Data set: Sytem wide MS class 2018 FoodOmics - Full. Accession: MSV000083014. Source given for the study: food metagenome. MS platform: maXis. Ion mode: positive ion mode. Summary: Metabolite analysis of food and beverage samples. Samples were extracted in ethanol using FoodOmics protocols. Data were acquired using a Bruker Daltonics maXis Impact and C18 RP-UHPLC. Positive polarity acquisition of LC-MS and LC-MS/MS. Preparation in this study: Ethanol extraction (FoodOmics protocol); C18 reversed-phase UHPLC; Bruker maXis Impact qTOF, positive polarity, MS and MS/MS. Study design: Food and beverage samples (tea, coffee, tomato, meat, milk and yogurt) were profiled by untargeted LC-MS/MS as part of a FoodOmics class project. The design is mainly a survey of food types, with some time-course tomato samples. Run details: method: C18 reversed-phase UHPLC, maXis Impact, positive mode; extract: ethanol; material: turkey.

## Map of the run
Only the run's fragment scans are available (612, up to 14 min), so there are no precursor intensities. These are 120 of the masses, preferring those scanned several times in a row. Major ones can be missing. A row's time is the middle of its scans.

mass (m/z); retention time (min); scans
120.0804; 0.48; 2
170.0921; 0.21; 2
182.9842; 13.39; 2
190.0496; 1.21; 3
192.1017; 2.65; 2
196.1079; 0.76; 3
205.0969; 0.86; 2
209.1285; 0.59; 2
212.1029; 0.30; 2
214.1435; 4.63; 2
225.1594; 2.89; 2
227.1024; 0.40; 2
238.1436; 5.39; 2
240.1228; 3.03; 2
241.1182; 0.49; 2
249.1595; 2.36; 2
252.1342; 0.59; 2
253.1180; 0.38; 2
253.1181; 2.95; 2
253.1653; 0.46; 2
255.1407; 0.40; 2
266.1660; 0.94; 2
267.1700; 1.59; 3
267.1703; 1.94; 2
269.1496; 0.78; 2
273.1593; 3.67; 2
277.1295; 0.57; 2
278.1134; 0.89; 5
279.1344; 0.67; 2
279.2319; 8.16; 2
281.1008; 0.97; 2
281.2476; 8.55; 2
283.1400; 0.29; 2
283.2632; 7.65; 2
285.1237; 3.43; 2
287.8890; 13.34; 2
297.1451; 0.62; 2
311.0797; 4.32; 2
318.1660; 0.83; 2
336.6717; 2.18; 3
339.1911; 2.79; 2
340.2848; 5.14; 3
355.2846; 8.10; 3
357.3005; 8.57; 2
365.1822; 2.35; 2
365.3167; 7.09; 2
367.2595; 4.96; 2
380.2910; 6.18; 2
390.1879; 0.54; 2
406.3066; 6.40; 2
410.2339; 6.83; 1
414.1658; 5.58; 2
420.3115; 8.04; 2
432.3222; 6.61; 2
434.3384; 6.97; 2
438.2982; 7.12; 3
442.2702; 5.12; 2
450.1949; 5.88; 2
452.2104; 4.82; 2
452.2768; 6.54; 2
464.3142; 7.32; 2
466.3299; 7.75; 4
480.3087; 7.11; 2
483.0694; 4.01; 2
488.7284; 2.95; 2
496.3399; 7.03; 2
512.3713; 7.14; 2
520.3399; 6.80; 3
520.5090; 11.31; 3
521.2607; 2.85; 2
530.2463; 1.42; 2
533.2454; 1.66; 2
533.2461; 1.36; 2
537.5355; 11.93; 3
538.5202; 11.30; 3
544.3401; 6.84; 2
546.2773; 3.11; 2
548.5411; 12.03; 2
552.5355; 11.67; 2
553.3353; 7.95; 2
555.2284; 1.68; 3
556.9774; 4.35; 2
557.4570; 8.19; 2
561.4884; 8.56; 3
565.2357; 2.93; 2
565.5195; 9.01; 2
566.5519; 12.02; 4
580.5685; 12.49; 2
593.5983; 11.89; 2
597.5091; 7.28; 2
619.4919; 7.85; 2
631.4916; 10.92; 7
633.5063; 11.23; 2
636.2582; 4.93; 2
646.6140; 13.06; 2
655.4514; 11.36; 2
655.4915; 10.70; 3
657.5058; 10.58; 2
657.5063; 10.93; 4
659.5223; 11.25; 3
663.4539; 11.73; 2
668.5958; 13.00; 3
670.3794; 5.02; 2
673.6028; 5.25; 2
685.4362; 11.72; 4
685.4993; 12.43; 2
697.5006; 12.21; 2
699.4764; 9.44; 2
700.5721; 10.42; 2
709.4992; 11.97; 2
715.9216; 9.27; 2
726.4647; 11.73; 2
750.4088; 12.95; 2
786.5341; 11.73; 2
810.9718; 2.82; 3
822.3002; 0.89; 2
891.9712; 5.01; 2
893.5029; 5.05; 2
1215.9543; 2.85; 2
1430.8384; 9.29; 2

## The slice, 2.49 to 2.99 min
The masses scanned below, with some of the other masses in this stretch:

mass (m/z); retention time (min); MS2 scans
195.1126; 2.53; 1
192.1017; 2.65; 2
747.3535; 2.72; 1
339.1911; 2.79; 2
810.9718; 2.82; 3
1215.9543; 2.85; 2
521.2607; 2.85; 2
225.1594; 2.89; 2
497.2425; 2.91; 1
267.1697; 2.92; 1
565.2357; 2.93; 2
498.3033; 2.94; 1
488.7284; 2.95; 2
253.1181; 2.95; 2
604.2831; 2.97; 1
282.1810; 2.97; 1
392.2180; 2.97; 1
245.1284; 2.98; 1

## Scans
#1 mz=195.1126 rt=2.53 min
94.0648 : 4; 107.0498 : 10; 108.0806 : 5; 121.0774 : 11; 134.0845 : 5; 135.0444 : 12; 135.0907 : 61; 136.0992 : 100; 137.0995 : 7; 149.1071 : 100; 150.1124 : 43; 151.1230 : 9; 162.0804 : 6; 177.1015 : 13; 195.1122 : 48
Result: Ion C10H15N2O2+, likely [M+H]+ of C10H14N2O2; structure open. Class: Diazines.
Annotated peaks:
94.0648: C6H8N+ (C4H7NO2 lost)
107.0498: C7H7O+ (C3H8N2O lost)
108.0806: C7H10N+ (C3H5NO2 lost)
135.0444: C8H7O2+ (C2H8N2 lost)
135.0907: C8H11N2+ (C2H4O2 lost)
136.0992: C8H12N2+•
149.1071: C9H13N2+ (CH2O2 lost)
151.1230: C9H15N2+ (CO2 lost)
177.1015: C10H13N2O+ (H2O lost)
195.1122: C10H15N2O2+ precursor

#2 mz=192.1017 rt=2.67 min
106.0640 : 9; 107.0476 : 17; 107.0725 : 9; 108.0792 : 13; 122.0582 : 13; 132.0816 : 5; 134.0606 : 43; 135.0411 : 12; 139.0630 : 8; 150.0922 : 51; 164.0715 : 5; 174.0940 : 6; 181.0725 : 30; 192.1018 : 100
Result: Ion formula C11H14NO2+; adduct and structure open. This scan alone may not settle the call.

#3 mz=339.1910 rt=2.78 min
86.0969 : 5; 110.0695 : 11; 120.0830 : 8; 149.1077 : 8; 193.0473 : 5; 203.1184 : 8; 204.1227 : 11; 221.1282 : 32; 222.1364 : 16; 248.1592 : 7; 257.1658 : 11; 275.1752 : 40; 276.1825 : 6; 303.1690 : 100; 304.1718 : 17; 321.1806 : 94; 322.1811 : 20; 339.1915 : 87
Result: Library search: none. Tentative formulas, best first: C17H27N2O5+, score 0.88. If right, neutral C17H26N2O5, [M+H]+. If C17H27N2O5+: assigned ions: 321.1806 C17H25N2O4+, 303.1690 C17H23N2O3+, 275.1752 C16H23N2O2+, 221.1282 C12H17N2O2+, 204.1227 C9H18NO4+, 203.1184 C12H15N2O+, 149.1077 C9H13N2+, 86.0969 C5H12N+. Losses from the precursor: H2O to 321.1806, 2 H2O to 303.1690, CH2O2 + H2O to 275.1752.

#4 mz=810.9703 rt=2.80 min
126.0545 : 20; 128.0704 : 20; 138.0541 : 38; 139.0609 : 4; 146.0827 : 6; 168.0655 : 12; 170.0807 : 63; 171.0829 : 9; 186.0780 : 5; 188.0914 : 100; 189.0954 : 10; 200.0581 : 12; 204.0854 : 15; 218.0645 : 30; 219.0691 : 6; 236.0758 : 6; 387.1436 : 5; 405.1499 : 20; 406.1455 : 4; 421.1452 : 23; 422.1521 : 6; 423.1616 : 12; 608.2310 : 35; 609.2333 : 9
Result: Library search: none. No confident formula. By mass alone: 170.0807 C8H12NO3+, 168.0655 C8H10NO3+, 128.0704 C6H10NO2+, 126.0545 C6H8NO2+.

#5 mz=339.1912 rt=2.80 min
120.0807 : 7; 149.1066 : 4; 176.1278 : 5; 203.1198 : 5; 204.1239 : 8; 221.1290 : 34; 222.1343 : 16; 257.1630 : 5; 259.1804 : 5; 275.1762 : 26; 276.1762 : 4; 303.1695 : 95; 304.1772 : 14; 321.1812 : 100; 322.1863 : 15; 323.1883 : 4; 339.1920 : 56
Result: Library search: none. No confident formula. Losses from the precursor: 2 H2O to 303.1695. By mass alone: 120.0807 C8H10N+.

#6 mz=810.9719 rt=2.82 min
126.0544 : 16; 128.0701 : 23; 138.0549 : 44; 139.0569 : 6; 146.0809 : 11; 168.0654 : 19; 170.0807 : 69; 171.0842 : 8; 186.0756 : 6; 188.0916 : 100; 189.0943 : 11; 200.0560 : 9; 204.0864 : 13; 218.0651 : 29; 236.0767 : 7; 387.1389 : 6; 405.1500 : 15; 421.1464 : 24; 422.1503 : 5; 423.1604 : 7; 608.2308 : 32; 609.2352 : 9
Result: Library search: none. No confident formula. By mass alone: 170.0807 C8H12NO3+, 168.0654 C8H10NO3+, 146.0809 C6H12NO3+, 138.0549 C7H8NO2+, 128.0701 C6H10NO2+, 126.0544 C6H8NO2+.

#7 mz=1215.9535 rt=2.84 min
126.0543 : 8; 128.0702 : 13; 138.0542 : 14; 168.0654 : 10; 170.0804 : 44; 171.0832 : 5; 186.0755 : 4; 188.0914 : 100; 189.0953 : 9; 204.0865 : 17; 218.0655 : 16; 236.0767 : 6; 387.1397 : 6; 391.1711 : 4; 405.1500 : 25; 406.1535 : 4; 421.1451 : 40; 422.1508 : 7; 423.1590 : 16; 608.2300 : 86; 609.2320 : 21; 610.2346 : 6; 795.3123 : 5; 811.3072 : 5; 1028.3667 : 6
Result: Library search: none. No confident formula. By mass alone: 168.0654 C8H10NO3+, 128.0702 C6H10NO2+.

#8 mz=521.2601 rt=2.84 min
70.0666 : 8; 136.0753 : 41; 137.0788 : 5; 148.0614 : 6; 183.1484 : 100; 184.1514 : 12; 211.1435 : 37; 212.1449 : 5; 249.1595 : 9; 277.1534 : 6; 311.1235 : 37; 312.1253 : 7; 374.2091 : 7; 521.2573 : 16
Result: Ion C25H37N4O8+, likely [M+H]+ of C25H36N4O8; structure open. Class: Polypeptides.
Candidates for C25H36N4O8 [M+H]+, with the chance of each:
CCC(C)C(NC(=O)C1CCCN1)C(=O)NC(Cc1ccc(O)cc1)C(=O)NC(CCC(=O)O)C(=O)O (in silico): 0.15
CC(C)CC(NC(=O)C1CCCN1)C(=O)NC(Cc1ccc(O)cc1)C(=O)NC(CCC(=O)O)C(=O)O (in silico): 0.09
none of these: 0.76
Annotated peaks:
136.0753: C8H10NO+
183.1484: C10H19N2O+
211.1435: C11H19N2O2+
249.1595: C14H21N2O2+
277.1534: C15H21N2O3+
311.1235: C14H19N2O6+
521.2573: C25H37N4O8+ precursor

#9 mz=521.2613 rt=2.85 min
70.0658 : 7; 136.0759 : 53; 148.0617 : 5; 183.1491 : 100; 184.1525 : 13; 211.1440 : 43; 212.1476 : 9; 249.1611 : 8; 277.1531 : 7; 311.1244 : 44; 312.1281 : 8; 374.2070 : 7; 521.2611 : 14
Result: Ion C25H37N4O8+, likely [M+H]+ of C25H36N4O8; structure open. Class: Polypeptides.
Candidates for C25H36N4O8 [M+H]+, with the chance of each:
CCC(C)C(NC(=O)C1CCCN1)C(=O)NC(Cc1ccc(O)cc1)C(=O)NC(CCC(=O)O)C(=O)O (in silico): 0.15
CC(C)CC(NC(=O)C1CCCN1)C(=O)NC(Cc1ccc(O)cc1)C(=O)NC(CCC(=O)O)C(=O)O (in silico): 0.09
none of these: 0.76
Annotated peaks:
70.0658: C4H8N+
136.0759: C8H10NO+
183.1491: C10H19N2O+
211.1440: C11H19N2O2+
277.1531: C15H21N2O3+
374.2070: C20H28N3O4+ (C5H9NO4 lost)
521.2611: C25H37N4O8+ precursor

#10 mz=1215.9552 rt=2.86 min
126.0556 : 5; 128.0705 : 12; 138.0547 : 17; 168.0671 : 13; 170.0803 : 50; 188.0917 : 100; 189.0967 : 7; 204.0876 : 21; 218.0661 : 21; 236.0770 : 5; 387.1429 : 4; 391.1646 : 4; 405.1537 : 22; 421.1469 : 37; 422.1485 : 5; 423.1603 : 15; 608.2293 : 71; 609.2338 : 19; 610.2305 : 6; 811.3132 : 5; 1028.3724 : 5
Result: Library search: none. No confident formula. By mass alone: 138.0547 C7H8NO2+, 128.0705 C6H10NO2+.

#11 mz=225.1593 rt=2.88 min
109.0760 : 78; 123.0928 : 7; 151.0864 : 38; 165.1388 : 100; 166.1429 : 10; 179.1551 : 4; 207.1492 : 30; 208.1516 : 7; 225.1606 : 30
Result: Ion C12H21N2O2+, likely [M+H]+ of C12H20N2O2; structure open. Class: Azoles.
Candidates for C12H20N2O2 [M+H]+, with the chance of each:
Cc1nn(CC(C)C)c(C)c1CCC(=O)O: 0.10
none of these: 0.90
Annotated peaks:
109.0760: C6H9N2+ (C6H12O2 lost)
151.0864: C8H11N2O+ (C4H10O lost)
165.1388: C10H17N2+ (C2H4O2 lost)
207.1492: C12H19N2O+ (H2O lost)
225.1606: C12H21N2O2+ precursor

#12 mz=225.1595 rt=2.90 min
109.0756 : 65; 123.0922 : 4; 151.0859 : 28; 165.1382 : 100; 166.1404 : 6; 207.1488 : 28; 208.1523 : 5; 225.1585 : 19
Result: Ion C12H21N2O2+, likely [M+H]+ of C12H20N2O2; structure open. Class: Azoles.
Candidates for C12H20N2O2 [M+H]+, with the chance of each:
Cc1nn(CC(C)C)c(C)c1CCC(=O)O: 0.10
none of these: 0.90
Annotated peaks:
109.0756: C6H9N2+ (C6H12O2 lost)
123.0922: C7H11N2+ (C5H10O2 lost)
151.0859: C8H11N2O+ (C4H10O lost)
165.1382: C10H17N2+ (C2H4O2 lost)
207.1488: C12H19N2O+ (H2O lost)
225.1585: C12H21N2O2+ precursor

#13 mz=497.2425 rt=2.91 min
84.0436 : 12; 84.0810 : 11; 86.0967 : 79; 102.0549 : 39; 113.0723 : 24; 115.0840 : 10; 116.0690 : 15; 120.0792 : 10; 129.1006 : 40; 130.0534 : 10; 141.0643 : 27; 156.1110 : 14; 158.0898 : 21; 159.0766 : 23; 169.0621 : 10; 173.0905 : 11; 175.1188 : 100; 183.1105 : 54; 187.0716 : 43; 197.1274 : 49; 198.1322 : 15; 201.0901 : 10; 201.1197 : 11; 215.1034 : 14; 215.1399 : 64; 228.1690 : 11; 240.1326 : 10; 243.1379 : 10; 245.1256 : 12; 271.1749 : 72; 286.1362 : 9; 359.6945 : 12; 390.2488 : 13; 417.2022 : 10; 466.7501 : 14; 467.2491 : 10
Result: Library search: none. No confident formula. By mass alone: 159.0766 C6H11N2O3+, 102.0549 C4H8NO2+, 86.0967 C5H12N+, 84.0810 C5H10N+, 84.0436 C4H6NO+.

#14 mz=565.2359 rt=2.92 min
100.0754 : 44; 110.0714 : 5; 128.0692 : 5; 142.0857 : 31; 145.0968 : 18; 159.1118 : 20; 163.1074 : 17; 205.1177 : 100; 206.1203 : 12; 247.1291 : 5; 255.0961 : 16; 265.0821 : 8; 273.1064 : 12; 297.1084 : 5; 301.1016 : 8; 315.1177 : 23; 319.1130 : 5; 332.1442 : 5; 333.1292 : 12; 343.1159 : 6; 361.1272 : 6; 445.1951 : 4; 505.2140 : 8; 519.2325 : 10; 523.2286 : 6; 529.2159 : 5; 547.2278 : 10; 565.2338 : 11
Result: [M+H]+ of Aerobactin (C22H36N4O13); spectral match. CC(=O)N(O)CCCCC(NC(=O)CC(O)(CC(=O)NC(CCCCN(O)C(C)=O)C(=O)O)C(=O)O)C(=O)O Isomers are not excluded. Compound class: Carboxylic acids and derivatives.
Annotated peaks:
100.0754: C5H10NO+
142.0857: C7H12NO2+
145.0968: C6H13N2O2+
159.1118: C7H15N2O2+
163.1074: C6H15N2O3+
205.1177: C8H17N2O4+ (*NC(CCCCN(O)C(C)=O)C(=O)O)
247.1291: C10H19N2O5+ (*CC(=O)NC(CCCCN(O)C(C)=O)C(=O)O)
255.0961: C11H15N2O5+
265.0821: C12H13N2O5+
273.1064: C11H17N2O6+
297.1084: C13H17N2O6+
301.1016: C12H17N2O7+
315.1177: C13H19N2O7+
319.1130: C12H19N2O8+ (*C(O)(CC(=O)NC(CCCCN(O)C(C)=O)C(=O)O)C(=O)O)
332.1442: C13H22N3O7+
333.1292: C13H21N2O8+ (*CC(O)(CC(=O)NC(CCCCN(O)C(C)=O)C(=O)O)C(=O)O)
361.1272: C19H21O7+
505.2140: C20H33N4O11+ (C2H4O2 lost)
565.2338: C22H37N4O13+ precursor

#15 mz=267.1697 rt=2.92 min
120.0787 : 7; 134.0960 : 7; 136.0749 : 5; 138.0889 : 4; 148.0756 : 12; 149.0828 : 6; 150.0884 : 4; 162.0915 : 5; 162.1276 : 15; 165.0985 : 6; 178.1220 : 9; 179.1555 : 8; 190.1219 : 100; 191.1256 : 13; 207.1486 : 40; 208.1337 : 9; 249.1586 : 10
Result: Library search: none. Tentative formulas, best first: C14H23N2O3+, score 0.76. If C14H23N2O3+: peaks explained: 249.1586 C14H21N2O2+, 208.1337 C12H18NO2+, 207.1486 C12H19N2O+, 190.1219 C12H16NO+, 178.1220 C11H16NO+, 162.1276 C11H16N+, 162.0915 C10H12NO+, 148.0756 C9H10NO+, 136.0749 C8H10NO+, 134.0960 C9H12N+. Losses from the precursor: H2O to 249.1586, C2H4O2 to 207.1486.

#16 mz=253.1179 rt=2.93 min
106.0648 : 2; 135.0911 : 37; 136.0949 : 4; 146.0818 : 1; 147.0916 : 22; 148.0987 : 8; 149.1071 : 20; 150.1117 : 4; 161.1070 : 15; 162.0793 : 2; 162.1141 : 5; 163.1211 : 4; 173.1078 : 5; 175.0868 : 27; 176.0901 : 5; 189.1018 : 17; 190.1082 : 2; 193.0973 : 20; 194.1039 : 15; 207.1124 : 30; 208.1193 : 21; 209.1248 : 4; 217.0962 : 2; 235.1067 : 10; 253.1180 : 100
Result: Tentatively 3-ethyl-2,5-pyrazinedipropanoic acid, CCc1nc(CCC(=O)O)cnc1CCC(=O)O (C12H16N2O4, [M+H]+).
Candidates for C12H16N2O4 [M+H]+, with the chance of each:
3-ethyl-2,5-pyrazinedipropanoic acid, CCc1nc(CCC(=O)O)cnc1CCC(=O)O: 0.56
Cc1nc(CCC(=O)O)c(C)nc1CCC(=O)O: 0.11
none of these: 0.33
Annotated peaks:
106.0648: C7H8N+ (C5H9NO4 lost)
135.0911: C8H11N2+ (C4H6O4 lost)
146.0818: C6H12NO3+ (C6H5NO lost)
147.0916: C9H11N2+ (C3H6O4 lost)
148.0987: C9H12N2+•
149.1071: C9H13N2+ (C3H4O4 lost)
161.1070: C10H13N2+ (C2H4O4 lost)
162.1141: C10H14N2+•
173.1078: C11H13N2+ (CH4O4 lost)
175.0868: C10H11N2O+ (C2H6O3 lost)
189.1018: C11H13N2O+ (CH2O2 + H2O lost)
193.0973: C10H13N2O2+ (C2H4O2 lost)
194.1039: C10H14N2O2+•
207.1124: C11H15N2O2+ (CH2O2 lost)
208.1193: C11H16N2O2+•
217.0962: C12H13N2O2+ (2 H2O lost)
235.1067: C12H15N2O3+ (H2O lost)
253.1180: C12H17N2O4+ precursor

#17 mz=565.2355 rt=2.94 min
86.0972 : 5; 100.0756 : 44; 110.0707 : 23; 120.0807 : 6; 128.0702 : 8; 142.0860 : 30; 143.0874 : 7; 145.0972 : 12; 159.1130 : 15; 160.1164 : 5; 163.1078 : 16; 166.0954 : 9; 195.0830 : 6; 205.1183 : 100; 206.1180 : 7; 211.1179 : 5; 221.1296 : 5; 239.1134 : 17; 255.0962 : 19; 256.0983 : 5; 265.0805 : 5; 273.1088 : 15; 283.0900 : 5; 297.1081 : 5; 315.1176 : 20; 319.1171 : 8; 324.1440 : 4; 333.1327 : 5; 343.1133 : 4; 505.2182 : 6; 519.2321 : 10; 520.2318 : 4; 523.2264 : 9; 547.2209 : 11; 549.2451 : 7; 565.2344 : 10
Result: C22H36N4O13, [M+H]+: Aerobactin or an isomer (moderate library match). CC(=O)N(O)CCCCC(NC(=O)CC(O)(CC(=O)NC(CCCCN(O)C(C)=O)C(=O)O)C(=O)O)C(=O)O. Compound class: Organic acids and derivatives / Carboxylic acids and derivatives.
Annotated peaks:
100.0756: C5H10NO+
128.0702: C6H10NO2+
142.0860: C7H12NO2+
145.0972: C6H13N2O2+
159.1130: C7H15N2O2+
163.1078: C6H15N2O3+
205.1183: C8H17N2O4+
255.0962: C11H15N2O5+
265.0805: C12H13N2O5+
297.1081: C13H17N2O6+
315.1176: C13H19N2O7+
565.2344: C22H37N4O13+ precursor

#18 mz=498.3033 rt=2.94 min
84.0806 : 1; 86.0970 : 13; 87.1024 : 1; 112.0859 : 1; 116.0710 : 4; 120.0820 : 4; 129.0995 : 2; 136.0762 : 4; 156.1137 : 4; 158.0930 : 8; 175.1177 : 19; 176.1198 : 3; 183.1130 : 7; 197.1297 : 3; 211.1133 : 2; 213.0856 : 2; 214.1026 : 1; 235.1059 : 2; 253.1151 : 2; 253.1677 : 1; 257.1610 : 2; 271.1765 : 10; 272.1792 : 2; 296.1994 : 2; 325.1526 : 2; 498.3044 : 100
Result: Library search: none. No confident formula. By mass alone: 116.0710 C5H10NO2+, 84.0806 C5H10N+.

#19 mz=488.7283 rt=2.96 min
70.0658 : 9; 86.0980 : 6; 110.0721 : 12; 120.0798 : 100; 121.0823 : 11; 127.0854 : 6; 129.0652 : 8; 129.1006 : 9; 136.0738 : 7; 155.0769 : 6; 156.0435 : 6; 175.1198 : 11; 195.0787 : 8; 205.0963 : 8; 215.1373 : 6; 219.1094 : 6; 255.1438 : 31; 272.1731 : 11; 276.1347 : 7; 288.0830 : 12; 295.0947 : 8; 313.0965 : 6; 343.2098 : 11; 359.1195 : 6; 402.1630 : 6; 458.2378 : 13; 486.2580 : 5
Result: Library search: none. No confident formula. By mass alone: 129.0652 C5H9N2O2+, 120.0798 C8H10N+.

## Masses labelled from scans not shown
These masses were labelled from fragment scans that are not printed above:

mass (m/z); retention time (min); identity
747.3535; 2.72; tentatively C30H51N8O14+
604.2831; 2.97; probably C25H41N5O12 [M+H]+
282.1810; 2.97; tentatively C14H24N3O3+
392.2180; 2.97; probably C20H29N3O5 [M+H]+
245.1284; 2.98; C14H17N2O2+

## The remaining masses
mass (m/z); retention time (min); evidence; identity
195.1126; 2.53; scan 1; probably C10H14N2O2 [M+H]+
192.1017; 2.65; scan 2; probably C11H14NO2+
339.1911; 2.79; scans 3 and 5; not assigned
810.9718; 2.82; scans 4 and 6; not assigned
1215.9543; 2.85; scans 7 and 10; not assigned
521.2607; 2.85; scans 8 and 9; probably C25H36N4O8 [M+H]+
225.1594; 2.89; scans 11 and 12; probably C12H20N2O2 [M+H]+
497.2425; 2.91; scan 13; not assigned
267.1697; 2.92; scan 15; not assigned
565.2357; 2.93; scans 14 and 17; putatively Aerobactin, C22H36N4O13 [M+H]+
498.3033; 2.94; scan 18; not assigned
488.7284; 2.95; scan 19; not assigned
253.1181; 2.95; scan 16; tentatively 3-ethyl-2,5-pyrazinedipropanoic acid, C12H16N2O4 [M+H]+